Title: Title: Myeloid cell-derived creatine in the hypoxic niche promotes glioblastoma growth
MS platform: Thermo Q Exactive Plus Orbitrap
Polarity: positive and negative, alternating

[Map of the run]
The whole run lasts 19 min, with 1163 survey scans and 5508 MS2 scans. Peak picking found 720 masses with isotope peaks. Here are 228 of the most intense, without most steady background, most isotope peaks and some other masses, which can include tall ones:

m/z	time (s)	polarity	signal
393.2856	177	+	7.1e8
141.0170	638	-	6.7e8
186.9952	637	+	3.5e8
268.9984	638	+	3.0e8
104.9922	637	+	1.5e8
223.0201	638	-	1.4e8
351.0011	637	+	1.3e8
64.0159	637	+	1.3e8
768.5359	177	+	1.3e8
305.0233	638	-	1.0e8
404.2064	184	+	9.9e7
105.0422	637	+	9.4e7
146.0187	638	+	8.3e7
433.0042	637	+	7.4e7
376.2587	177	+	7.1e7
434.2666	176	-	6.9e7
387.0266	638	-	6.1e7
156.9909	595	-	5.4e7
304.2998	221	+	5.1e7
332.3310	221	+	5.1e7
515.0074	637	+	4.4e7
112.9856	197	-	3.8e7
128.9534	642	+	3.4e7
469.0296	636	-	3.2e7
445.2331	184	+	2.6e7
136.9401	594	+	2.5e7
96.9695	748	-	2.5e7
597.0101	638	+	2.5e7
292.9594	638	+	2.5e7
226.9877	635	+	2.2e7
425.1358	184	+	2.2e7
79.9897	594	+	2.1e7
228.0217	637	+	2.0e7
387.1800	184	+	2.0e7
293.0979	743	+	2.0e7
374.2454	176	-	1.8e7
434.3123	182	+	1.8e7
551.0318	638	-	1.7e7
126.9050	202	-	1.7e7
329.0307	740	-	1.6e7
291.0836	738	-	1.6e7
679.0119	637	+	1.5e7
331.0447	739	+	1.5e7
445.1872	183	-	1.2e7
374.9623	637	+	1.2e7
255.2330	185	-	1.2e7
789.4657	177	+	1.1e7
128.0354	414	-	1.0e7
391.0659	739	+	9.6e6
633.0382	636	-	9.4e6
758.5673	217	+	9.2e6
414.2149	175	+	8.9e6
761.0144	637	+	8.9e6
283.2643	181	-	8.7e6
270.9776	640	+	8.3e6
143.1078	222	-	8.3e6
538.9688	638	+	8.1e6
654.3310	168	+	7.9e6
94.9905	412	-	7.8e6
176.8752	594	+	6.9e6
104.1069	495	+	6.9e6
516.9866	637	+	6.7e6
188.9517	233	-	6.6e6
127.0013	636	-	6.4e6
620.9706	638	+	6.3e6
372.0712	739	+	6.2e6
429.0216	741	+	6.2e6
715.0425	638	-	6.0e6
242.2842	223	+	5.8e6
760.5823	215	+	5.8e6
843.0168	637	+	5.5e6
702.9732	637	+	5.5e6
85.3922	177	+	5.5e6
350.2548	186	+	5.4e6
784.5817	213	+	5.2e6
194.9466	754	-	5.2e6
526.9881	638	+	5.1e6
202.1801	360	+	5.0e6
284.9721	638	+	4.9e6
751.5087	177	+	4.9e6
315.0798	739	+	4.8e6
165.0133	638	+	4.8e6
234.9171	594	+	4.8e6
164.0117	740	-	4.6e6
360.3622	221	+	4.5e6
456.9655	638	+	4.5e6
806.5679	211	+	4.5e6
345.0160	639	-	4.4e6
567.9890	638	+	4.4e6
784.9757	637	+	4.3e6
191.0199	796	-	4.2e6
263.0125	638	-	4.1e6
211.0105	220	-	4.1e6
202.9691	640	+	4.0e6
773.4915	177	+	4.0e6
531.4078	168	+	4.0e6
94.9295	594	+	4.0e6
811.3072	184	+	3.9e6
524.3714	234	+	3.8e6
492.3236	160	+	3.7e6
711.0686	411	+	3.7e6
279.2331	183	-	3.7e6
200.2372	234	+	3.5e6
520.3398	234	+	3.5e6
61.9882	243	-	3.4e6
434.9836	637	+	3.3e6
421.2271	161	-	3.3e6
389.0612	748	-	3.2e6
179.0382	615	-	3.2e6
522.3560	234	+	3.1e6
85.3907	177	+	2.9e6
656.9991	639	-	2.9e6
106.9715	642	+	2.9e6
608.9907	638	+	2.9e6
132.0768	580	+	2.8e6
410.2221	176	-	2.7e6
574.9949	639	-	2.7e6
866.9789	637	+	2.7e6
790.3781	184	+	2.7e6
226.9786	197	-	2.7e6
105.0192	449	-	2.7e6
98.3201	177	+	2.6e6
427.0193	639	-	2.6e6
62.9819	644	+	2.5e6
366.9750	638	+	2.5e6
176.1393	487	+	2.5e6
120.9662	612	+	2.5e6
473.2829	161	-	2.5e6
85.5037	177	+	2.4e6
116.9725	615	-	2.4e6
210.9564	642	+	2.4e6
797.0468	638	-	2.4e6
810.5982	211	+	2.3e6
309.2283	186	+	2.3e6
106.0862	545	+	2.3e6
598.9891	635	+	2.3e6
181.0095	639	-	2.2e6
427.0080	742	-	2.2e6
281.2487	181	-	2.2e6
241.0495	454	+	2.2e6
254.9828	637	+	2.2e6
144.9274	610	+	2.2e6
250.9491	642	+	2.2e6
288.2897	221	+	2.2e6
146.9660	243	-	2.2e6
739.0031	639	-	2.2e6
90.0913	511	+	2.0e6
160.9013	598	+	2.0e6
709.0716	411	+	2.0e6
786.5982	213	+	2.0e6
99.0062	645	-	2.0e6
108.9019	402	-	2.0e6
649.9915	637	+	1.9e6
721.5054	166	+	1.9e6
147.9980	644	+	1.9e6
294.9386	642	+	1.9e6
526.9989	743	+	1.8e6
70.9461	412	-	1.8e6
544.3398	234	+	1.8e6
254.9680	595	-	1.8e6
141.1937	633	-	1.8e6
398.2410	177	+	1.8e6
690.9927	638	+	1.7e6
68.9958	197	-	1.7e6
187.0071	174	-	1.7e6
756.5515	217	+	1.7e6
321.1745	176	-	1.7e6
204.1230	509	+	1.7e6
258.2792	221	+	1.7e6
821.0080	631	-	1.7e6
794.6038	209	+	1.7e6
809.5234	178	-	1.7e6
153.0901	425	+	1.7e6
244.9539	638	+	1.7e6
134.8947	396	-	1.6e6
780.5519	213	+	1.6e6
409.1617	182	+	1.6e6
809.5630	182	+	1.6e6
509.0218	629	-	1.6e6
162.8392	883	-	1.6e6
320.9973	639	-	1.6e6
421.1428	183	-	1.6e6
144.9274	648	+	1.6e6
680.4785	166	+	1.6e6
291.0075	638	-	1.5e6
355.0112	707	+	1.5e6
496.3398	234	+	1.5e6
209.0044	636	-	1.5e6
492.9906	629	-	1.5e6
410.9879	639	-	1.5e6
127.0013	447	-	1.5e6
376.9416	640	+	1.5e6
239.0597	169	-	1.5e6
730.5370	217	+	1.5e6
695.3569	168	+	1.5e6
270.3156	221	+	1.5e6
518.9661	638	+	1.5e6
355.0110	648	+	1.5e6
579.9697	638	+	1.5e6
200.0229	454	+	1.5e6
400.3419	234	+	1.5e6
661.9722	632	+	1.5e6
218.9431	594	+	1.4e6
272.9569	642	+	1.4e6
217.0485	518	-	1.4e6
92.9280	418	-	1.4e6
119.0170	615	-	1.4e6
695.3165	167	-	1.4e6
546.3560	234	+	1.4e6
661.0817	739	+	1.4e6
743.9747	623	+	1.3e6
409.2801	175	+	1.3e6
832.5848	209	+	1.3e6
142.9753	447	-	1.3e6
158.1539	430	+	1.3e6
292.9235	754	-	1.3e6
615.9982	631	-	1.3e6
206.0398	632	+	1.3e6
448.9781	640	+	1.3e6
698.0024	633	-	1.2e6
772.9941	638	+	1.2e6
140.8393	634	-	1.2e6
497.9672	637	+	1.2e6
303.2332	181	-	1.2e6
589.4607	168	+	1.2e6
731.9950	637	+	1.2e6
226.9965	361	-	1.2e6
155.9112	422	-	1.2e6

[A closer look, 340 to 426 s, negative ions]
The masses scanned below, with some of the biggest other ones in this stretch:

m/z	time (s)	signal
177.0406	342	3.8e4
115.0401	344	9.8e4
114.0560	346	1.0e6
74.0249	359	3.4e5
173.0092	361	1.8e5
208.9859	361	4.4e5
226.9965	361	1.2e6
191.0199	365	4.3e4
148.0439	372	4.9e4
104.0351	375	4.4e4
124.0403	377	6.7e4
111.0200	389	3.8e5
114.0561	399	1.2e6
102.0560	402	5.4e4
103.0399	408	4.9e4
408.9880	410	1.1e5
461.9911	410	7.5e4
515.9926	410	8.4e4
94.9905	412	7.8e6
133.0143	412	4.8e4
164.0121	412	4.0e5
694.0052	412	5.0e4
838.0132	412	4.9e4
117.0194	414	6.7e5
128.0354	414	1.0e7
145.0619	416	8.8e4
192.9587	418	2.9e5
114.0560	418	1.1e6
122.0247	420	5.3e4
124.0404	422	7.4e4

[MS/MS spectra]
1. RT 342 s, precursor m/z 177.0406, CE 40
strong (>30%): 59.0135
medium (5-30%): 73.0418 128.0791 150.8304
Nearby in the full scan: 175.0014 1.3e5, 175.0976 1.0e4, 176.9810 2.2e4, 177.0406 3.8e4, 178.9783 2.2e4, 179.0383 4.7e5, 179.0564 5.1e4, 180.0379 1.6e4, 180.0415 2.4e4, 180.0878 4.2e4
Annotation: Ion formula C6H9O6-; adduct and structure open. Confidence 0.91.
Peak assignments:
59.0135 C2H3O2-

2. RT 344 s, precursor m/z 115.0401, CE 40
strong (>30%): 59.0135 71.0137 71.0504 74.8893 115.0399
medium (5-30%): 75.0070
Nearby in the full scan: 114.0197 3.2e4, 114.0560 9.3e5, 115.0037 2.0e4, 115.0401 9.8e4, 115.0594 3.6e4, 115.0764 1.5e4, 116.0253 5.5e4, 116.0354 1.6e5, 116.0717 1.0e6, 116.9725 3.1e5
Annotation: Ion C5H7O3-, likely [M-H]- of C5H8O3; structure open. Confidence 0.90.
Peak assignments:
115.0399 C5H7O3- precursor
71.0504 C4H7O-
71.0137 C3H3O2-
59.0135 C2H3O2-

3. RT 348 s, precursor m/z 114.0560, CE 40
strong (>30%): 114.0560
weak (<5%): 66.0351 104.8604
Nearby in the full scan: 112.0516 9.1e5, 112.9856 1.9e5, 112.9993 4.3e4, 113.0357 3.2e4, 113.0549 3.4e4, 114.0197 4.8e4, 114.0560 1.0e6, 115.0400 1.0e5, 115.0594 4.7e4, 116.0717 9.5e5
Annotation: Ion formula C5H8NO2-; adduct and structure open. This scan alone may not settle the call.

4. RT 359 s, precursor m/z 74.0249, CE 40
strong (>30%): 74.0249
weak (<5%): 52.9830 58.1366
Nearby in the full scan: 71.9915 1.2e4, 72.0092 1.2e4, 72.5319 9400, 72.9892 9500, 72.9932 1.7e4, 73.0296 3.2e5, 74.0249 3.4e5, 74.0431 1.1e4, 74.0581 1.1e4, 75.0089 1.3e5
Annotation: Best ion formula, uncertain: C2H4NO2-. May be an in-source fragment.

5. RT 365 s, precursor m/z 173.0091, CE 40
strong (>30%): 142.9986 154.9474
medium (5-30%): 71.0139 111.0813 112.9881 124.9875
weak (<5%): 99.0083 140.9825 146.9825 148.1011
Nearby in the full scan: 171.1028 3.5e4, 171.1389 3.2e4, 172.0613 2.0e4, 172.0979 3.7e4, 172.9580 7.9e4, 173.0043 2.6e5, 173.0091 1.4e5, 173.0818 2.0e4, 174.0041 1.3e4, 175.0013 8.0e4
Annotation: Ion formula C6H5O6-; adduct and structure open. Much of the strong signal is not assigned to this ion. The spectrum may be mixed.

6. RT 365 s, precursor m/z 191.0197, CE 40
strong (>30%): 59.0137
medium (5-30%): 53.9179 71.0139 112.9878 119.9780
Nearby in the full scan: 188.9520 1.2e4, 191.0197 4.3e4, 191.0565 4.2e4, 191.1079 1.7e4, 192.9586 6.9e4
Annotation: Ion C6H7O7-, likely [M-H]- of C6H8O7; structure open. Confidence 0.81. The spectrum may be mixed.
Peak assignments:
112.9878 C4HO4-
71.0139 C3H3O2-
59.0137 C2H3O2-

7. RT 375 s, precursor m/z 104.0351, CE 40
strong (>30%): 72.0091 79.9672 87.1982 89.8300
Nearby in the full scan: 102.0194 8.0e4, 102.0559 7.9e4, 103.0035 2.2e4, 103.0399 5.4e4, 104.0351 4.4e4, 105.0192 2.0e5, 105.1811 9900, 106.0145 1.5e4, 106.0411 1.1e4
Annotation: Ion formula C3H6NO3-; adduct and structure open. This scan alone may not settle the call. Much of the strong signal is not assigned to this ion.

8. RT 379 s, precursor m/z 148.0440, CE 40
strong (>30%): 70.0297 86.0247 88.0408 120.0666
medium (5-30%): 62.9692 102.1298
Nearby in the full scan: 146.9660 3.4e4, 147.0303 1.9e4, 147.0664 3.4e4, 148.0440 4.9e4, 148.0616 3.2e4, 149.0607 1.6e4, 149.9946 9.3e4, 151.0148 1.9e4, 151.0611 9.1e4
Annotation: Ion formula C5H10NO2S-; adduct and structure open. Confidence 0.92.
Peak assignments:
88.0408 C3H6NO2-
86.0247 C3H4NO2-
70.0297 C3H4NO-

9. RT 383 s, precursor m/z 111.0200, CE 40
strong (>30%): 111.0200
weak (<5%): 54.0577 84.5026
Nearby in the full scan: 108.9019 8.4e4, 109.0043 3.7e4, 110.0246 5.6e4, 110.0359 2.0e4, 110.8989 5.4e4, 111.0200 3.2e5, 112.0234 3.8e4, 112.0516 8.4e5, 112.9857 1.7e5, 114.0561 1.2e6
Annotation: Best ion formula, uncertain: C4H3N2O2-. This scan alone may not settle the call.

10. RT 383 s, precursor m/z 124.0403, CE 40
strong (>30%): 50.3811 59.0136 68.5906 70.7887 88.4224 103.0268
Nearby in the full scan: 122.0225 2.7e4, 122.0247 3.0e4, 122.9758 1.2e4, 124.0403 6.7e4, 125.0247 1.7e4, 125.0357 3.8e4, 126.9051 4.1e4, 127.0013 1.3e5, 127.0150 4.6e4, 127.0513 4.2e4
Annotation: Ion formula C6H6NO2-; adduct and structure open. This scan alone may not settle the call. Much of the strong signal is not assigned to this ion.

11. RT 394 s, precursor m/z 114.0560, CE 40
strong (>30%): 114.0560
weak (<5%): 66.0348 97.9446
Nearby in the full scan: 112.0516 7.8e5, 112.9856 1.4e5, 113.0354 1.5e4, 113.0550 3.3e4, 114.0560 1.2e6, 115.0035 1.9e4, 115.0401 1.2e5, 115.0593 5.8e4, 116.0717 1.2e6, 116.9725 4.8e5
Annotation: Ion C5H8NO2-, likely [M-H]- of C5H9NO2; structure open. This scan alone may not settle the call. Confidence 0.84.
Peak assignments:
114.0560 C5H8NO2- precursor
66.0348 C4H4N-
Possible structures for C5H9NO2 [M-H]- (probability):
N-Methyldiacetamide, CC(=O)N(C)C(C)=O, p=0.12
2-(prop-1-en-2-ylamino)acetic acid, C=C(C)NCC(=O)O, p=0.08
N-hydroxy-N-prop-1-en-2-ylacetamide, C=C(C)N(O)C(C)=O, p=0.03
N-(2-oxopropyl)acetamide, CC(=O)CNC(C)=O, p=0.03
none of these, p=0.74

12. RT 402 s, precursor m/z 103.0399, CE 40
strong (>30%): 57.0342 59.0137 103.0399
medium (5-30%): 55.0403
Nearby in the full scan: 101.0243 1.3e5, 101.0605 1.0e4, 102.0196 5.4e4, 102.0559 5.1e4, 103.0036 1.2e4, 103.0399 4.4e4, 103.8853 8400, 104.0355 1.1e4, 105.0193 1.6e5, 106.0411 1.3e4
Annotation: Ion formula C4H7O3-; adduct and structure open. Confidence 1.00.
Peak assignments:
103.0399 C4H7O3- precursor
59.0137 C2H3O2-
57.0342 C3H5O-

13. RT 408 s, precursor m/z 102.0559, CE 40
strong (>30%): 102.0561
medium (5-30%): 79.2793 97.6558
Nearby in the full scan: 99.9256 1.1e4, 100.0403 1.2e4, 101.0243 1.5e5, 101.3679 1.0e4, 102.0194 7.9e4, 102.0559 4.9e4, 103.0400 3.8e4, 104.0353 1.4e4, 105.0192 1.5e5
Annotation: Ion formula C4H8NO2-; adduct and structure open. This scan alone may not settle the call. The spectrum may be mixed.

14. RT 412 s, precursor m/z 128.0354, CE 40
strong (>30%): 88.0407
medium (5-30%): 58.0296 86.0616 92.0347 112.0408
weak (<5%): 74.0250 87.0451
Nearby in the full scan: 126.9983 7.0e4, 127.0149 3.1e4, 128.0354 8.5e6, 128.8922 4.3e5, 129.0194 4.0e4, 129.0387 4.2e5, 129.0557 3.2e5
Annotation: Best ion formula, uncertain: C5H6NO3-. Confidence 0.51.
Peak assignments:
74.0250 C2H4NO2-
58.0296 C2H4NO-

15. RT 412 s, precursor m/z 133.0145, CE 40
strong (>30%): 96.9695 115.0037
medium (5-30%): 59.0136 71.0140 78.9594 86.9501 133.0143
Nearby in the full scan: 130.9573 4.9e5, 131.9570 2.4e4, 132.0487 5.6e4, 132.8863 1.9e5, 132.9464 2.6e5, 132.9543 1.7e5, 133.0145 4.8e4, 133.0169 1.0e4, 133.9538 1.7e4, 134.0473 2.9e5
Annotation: Ion formula C4H5O5-; adduct and structure open. This scan alone may not settle the call. The spectrum may be mixed.

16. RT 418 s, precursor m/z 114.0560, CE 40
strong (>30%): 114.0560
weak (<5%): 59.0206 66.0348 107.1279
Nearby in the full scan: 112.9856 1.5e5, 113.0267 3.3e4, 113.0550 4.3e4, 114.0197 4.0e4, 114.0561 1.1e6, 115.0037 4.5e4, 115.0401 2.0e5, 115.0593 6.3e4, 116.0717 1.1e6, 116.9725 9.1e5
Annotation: Ion C5H8NO2-, likely [M-H]- of C5H9NO2; structure open.

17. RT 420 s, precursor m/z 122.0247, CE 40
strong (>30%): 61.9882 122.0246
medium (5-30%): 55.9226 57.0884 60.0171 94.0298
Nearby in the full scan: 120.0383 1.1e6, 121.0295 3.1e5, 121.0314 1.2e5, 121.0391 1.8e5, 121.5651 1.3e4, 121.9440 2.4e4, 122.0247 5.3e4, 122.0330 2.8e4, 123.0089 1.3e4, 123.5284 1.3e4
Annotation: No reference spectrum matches. No confident formula. Small ions: 94.0298 C5H4NO-. The spectrum may be mixed.

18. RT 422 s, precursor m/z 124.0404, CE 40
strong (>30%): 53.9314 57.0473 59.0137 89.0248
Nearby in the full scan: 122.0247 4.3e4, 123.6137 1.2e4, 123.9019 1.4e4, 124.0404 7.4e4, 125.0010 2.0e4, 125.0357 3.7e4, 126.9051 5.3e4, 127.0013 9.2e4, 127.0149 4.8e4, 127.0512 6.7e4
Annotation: Ion C6H6NO2-, likely [M-H]- of C6H7NO2; structure open. Much of the strong signal is not assigned to this ion.

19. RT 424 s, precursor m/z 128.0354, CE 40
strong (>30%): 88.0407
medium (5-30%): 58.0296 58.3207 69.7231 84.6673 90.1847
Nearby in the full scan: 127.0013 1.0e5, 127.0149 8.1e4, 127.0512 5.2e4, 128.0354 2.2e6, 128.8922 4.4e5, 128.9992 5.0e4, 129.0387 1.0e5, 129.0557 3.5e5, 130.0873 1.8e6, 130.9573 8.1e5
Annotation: Ion formula C5H6NO3-; adduct and structure open. Confidence 0.94.
Peak assignments:
58.0296 C2H4NO-

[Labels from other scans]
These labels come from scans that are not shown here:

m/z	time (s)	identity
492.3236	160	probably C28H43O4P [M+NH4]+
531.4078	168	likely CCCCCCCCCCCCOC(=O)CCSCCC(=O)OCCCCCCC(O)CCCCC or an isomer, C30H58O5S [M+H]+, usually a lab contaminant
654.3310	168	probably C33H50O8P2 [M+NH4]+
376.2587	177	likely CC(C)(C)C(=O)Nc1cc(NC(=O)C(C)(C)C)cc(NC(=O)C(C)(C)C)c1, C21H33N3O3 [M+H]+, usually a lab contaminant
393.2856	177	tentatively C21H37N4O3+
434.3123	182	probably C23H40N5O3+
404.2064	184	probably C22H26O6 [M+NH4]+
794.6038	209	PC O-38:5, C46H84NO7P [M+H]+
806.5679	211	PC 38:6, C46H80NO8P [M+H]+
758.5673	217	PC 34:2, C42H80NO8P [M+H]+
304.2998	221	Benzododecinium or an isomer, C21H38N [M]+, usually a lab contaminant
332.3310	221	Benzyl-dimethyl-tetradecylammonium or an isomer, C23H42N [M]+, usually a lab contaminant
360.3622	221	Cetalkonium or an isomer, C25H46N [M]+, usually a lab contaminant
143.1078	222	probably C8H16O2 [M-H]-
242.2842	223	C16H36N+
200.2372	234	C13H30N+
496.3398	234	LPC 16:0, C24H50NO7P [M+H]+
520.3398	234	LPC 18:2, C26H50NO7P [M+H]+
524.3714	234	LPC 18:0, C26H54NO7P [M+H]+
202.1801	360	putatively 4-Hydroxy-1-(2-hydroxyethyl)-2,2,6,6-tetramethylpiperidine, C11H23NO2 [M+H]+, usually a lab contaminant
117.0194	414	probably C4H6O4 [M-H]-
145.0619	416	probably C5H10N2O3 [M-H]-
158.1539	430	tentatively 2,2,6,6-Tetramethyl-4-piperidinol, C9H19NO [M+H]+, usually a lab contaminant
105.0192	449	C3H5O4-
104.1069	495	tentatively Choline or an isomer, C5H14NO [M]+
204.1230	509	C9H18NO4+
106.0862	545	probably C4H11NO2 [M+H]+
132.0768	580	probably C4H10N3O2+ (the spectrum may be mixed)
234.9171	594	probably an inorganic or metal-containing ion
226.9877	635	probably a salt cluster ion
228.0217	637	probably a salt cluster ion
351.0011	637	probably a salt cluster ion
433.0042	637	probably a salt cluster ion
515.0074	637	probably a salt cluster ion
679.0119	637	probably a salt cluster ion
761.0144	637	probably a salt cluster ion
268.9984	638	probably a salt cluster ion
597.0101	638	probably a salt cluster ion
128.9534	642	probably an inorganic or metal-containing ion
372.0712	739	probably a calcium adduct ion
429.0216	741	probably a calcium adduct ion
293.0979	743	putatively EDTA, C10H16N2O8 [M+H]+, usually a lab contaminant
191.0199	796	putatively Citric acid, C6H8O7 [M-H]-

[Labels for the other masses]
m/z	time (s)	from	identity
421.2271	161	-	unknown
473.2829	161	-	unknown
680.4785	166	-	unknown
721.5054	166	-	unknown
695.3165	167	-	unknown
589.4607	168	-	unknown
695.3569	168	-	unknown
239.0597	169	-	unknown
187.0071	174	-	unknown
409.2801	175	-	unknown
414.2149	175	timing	probably [M+K]+ of the molecule that gives 376.2587 (C21H33N3O3), usually a lab contaminant
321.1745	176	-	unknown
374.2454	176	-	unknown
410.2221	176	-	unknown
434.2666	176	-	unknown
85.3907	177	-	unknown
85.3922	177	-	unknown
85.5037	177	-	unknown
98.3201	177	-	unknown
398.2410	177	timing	probably [M+Na]+ of the molecule that gives 376.2587 (C21H33N3O3), usually a lab contaminant
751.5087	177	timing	probably [2M+H]+ of the molecule that gives 376.2587 (C21H33N3O3), usually a lab contaminant
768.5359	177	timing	probably [2M+NH4]+ of the molecule that gives 376.2587 (C21H33N3O3), usually a lab contaminant
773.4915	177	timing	probably [2M+Na]+ of the molecule that gives 376.2587 (C21H33N3O3), usually a lab contaminant
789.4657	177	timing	probably [2M+K]+ of the molecule that gives 376.2587 (C21H33N3O3), usually a lab contaminant
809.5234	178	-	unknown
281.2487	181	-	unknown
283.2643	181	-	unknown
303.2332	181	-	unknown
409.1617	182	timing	probably [M+Na]+ of the molecule that gives 404.2064 (C22H26O6)
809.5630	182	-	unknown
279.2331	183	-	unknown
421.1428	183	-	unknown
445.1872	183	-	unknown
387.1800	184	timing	probably [M+H]+ of the molecule that gives 404.2064 (C22H26O6)
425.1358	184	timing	probably [M+K]+ of the molecule that gives 404.2064 (C22H26O6)
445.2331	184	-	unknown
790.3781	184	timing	probably [2M+NH4]+ of the molecule that gives 404.2064 (C22H26O6)
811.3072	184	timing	probably [2M+K]+ of the molecule that gives 404.2064 (C22H26O6)
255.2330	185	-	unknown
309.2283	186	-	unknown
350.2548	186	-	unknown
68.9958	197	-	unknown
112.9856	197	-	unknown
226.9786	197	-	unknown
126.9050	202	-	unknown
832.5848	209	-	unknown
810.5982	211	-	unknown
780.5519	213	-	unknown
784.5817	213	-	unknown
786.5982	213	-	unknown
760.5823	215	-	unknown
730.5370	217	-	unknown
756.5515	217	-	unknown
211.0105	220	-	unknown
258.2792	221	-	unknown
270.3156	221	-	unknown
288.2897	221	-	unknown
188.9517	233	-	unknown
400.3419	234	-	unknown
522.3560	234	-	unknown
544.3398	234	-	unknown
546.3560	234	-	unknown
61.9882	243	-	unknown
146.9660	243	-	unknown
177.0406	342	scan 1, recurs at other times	C6H9O6- (perhaps background, or a peak's tail)
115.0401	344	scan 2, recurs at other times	probably C5H8O3 [M-H]- (perhaps background, or a peak's tail)
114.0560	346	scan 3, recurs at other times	probably C5H8NO2- (perhaps background, or a peak's tail)
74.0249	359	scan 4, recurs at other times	tentatively C2H4NO2- (perhaps background, or a peak's tail)
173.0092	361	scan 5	probably C6H5O6- (the spectrum may be mixed)
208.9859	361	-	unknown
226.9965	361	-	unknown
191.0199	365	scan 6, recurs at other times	probably C6H8O7 [M-H]- (the spectrum may be mixed) (perhaps background, or a peak's tail)
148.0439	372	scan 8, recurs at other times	C5H10NO2S- (perhaps background, or a peak's tail)
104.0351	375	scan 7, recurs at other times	probably C3H6NO3- (the spectrum may be mixed) (perhaps background, or a peak's tail)
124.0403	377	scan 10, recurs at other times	probably C6H6NO2- (the spectrum may be mixed) (perhaps background, or a peak's tail)
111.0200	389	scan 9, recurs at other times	tentatively C4H3N2O2- (perhaps background, or a peak's tail)
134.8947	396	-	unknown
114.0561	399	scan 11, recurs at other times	probably C5H9NO2 [M-H]- (perhaps background, or a peak's tail)
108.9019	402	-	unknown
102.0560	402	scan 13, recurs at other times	probably C4H8NO2- (the spectrum may be mixed) (perhaps background, or a peak's tail)
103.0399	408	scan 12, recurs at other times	C4H7O3- (perhaps background, or a peak's tail)
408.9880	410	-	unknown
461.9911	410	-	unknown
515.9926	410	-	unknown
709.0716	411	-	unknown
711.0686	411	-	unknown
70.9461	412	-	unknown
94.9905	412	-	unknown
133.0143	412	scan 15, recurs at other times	probably C4H5O5- (the spectrum may be mixed) (perhaps background, or a peak's tail)
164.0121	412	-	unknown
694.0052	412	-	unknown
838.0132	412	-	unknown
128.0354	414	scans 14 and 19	tentatively C5H6NO3-
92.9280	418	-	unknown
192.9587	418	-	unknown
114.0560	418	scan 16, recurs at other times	probably C5H9NO2 [M-H]- (perhaps background, or a peak's tail)
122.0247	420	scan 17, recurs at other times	unknown (perhaps background, or a peak's tail)
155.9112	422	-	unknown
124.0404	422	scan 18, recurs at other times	probably C6H7NO2 [M-H]- (the spectrum may be mixed) (perhaps background, or a peak's tail)
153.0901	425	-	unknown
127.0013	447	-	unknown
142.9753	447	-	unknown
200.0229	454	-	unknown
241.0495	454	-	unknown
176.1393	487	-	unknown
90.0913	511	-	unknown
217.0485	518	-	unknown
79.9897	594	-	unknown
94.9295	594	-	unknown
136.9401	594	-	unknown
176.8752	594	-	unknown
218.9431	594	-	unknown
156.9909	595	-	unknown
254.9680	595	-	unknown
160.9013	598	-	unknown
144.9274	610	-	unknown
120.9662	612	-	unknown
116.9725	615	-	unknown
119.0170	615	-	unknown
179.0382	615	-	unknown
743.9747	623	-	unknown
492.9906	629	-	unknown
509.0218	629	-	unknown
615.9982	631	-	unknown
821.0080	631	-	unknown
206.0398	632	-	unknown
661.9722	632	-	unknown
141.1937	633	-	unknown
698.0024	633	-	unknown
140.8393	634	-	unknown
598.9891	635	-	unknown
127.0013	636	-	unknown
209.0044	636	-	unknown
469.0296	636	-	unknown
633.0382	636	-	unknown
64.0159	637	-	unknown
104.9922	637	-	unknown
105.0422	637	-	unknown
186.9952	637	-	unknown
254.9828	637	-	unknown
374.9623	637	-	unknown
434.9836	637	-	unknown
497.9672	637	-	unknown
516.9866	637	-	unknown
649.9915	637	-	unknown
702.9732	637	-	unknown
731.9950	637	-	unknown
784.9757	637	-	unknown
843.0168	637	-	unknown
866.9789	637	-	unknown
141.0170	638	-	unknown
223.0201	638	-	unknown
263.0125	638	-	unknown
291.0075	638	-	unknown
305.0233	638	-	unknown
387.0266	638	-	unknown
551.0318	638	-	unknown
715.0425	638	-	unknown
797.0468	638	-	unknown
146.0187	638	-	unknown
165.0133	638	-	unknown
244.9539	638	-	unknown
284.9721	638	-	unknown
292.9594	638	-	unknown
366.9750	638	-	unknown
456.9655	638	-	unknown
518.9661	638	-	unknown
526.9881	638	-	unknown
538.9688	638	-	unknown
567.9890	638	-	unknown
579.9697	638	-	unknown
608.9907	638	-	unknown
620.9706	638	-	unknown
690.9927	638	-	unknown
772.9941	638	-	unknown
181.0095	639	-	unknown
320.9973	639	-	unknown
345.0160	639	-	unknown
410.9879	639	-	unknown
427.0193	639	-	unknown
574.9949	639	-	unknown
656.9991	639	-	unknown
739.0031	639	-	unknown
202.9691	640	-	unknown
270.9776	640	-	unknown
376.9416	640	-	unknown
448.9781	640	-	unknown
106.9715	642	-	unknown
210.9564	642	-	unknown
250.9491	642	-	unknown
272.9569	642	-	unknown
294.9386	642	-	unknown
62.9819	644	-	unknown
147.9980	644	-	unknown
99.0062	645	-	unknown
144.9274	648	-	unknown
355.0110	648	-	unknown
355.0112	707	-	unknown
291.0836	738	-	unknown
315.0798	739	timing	probably [M+Na]+ of the molecule that gives 293.0979 (putatively EDTA), usually a lab contaminant
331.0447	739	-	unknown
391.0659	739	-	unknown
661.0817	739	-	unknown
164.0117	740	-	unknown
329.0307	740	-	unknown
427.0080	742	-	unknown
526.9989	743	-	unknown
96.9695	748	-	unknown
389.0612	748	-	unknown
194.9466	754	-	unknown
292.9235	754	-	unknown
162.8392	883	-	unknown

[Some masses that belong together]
- At 177 s, 7 masses probably come from one molecule, likely CC(C)(C)C(=O)Nc1cc(NC(=O)C(C)(C)C)cc(NC(=O)C(C)(C)C)c1 (C21H33N3O3), usually a lab contaminant: 376.2587 [M+H]+, 398.2410 [M+Na]+, 414.2149 [M+K]+, 751.5087 [2M+H]+, 773.4915 [2M+Na]+, 768.5359 [2M+NH4]+ and 789.4657 [2M+K]+.
- At 184 s, 6 masses probably come from one molecule, C22H26O6: 404.2064 [M+NH4]+, 387.1800 [M+H]+, 409.1617 [M+Na]+, 425.1358 [M+K]+, 790.3781 [2M+NH4]+ and 811.3072 [2M+K]+.
- At 743 s, 2 masses probably come from one molecule, putatively EDTA (C10H16N2O8), usually a lab contaminant: 293.0979 [M+H]+ and 315.0798 [M+Na]+.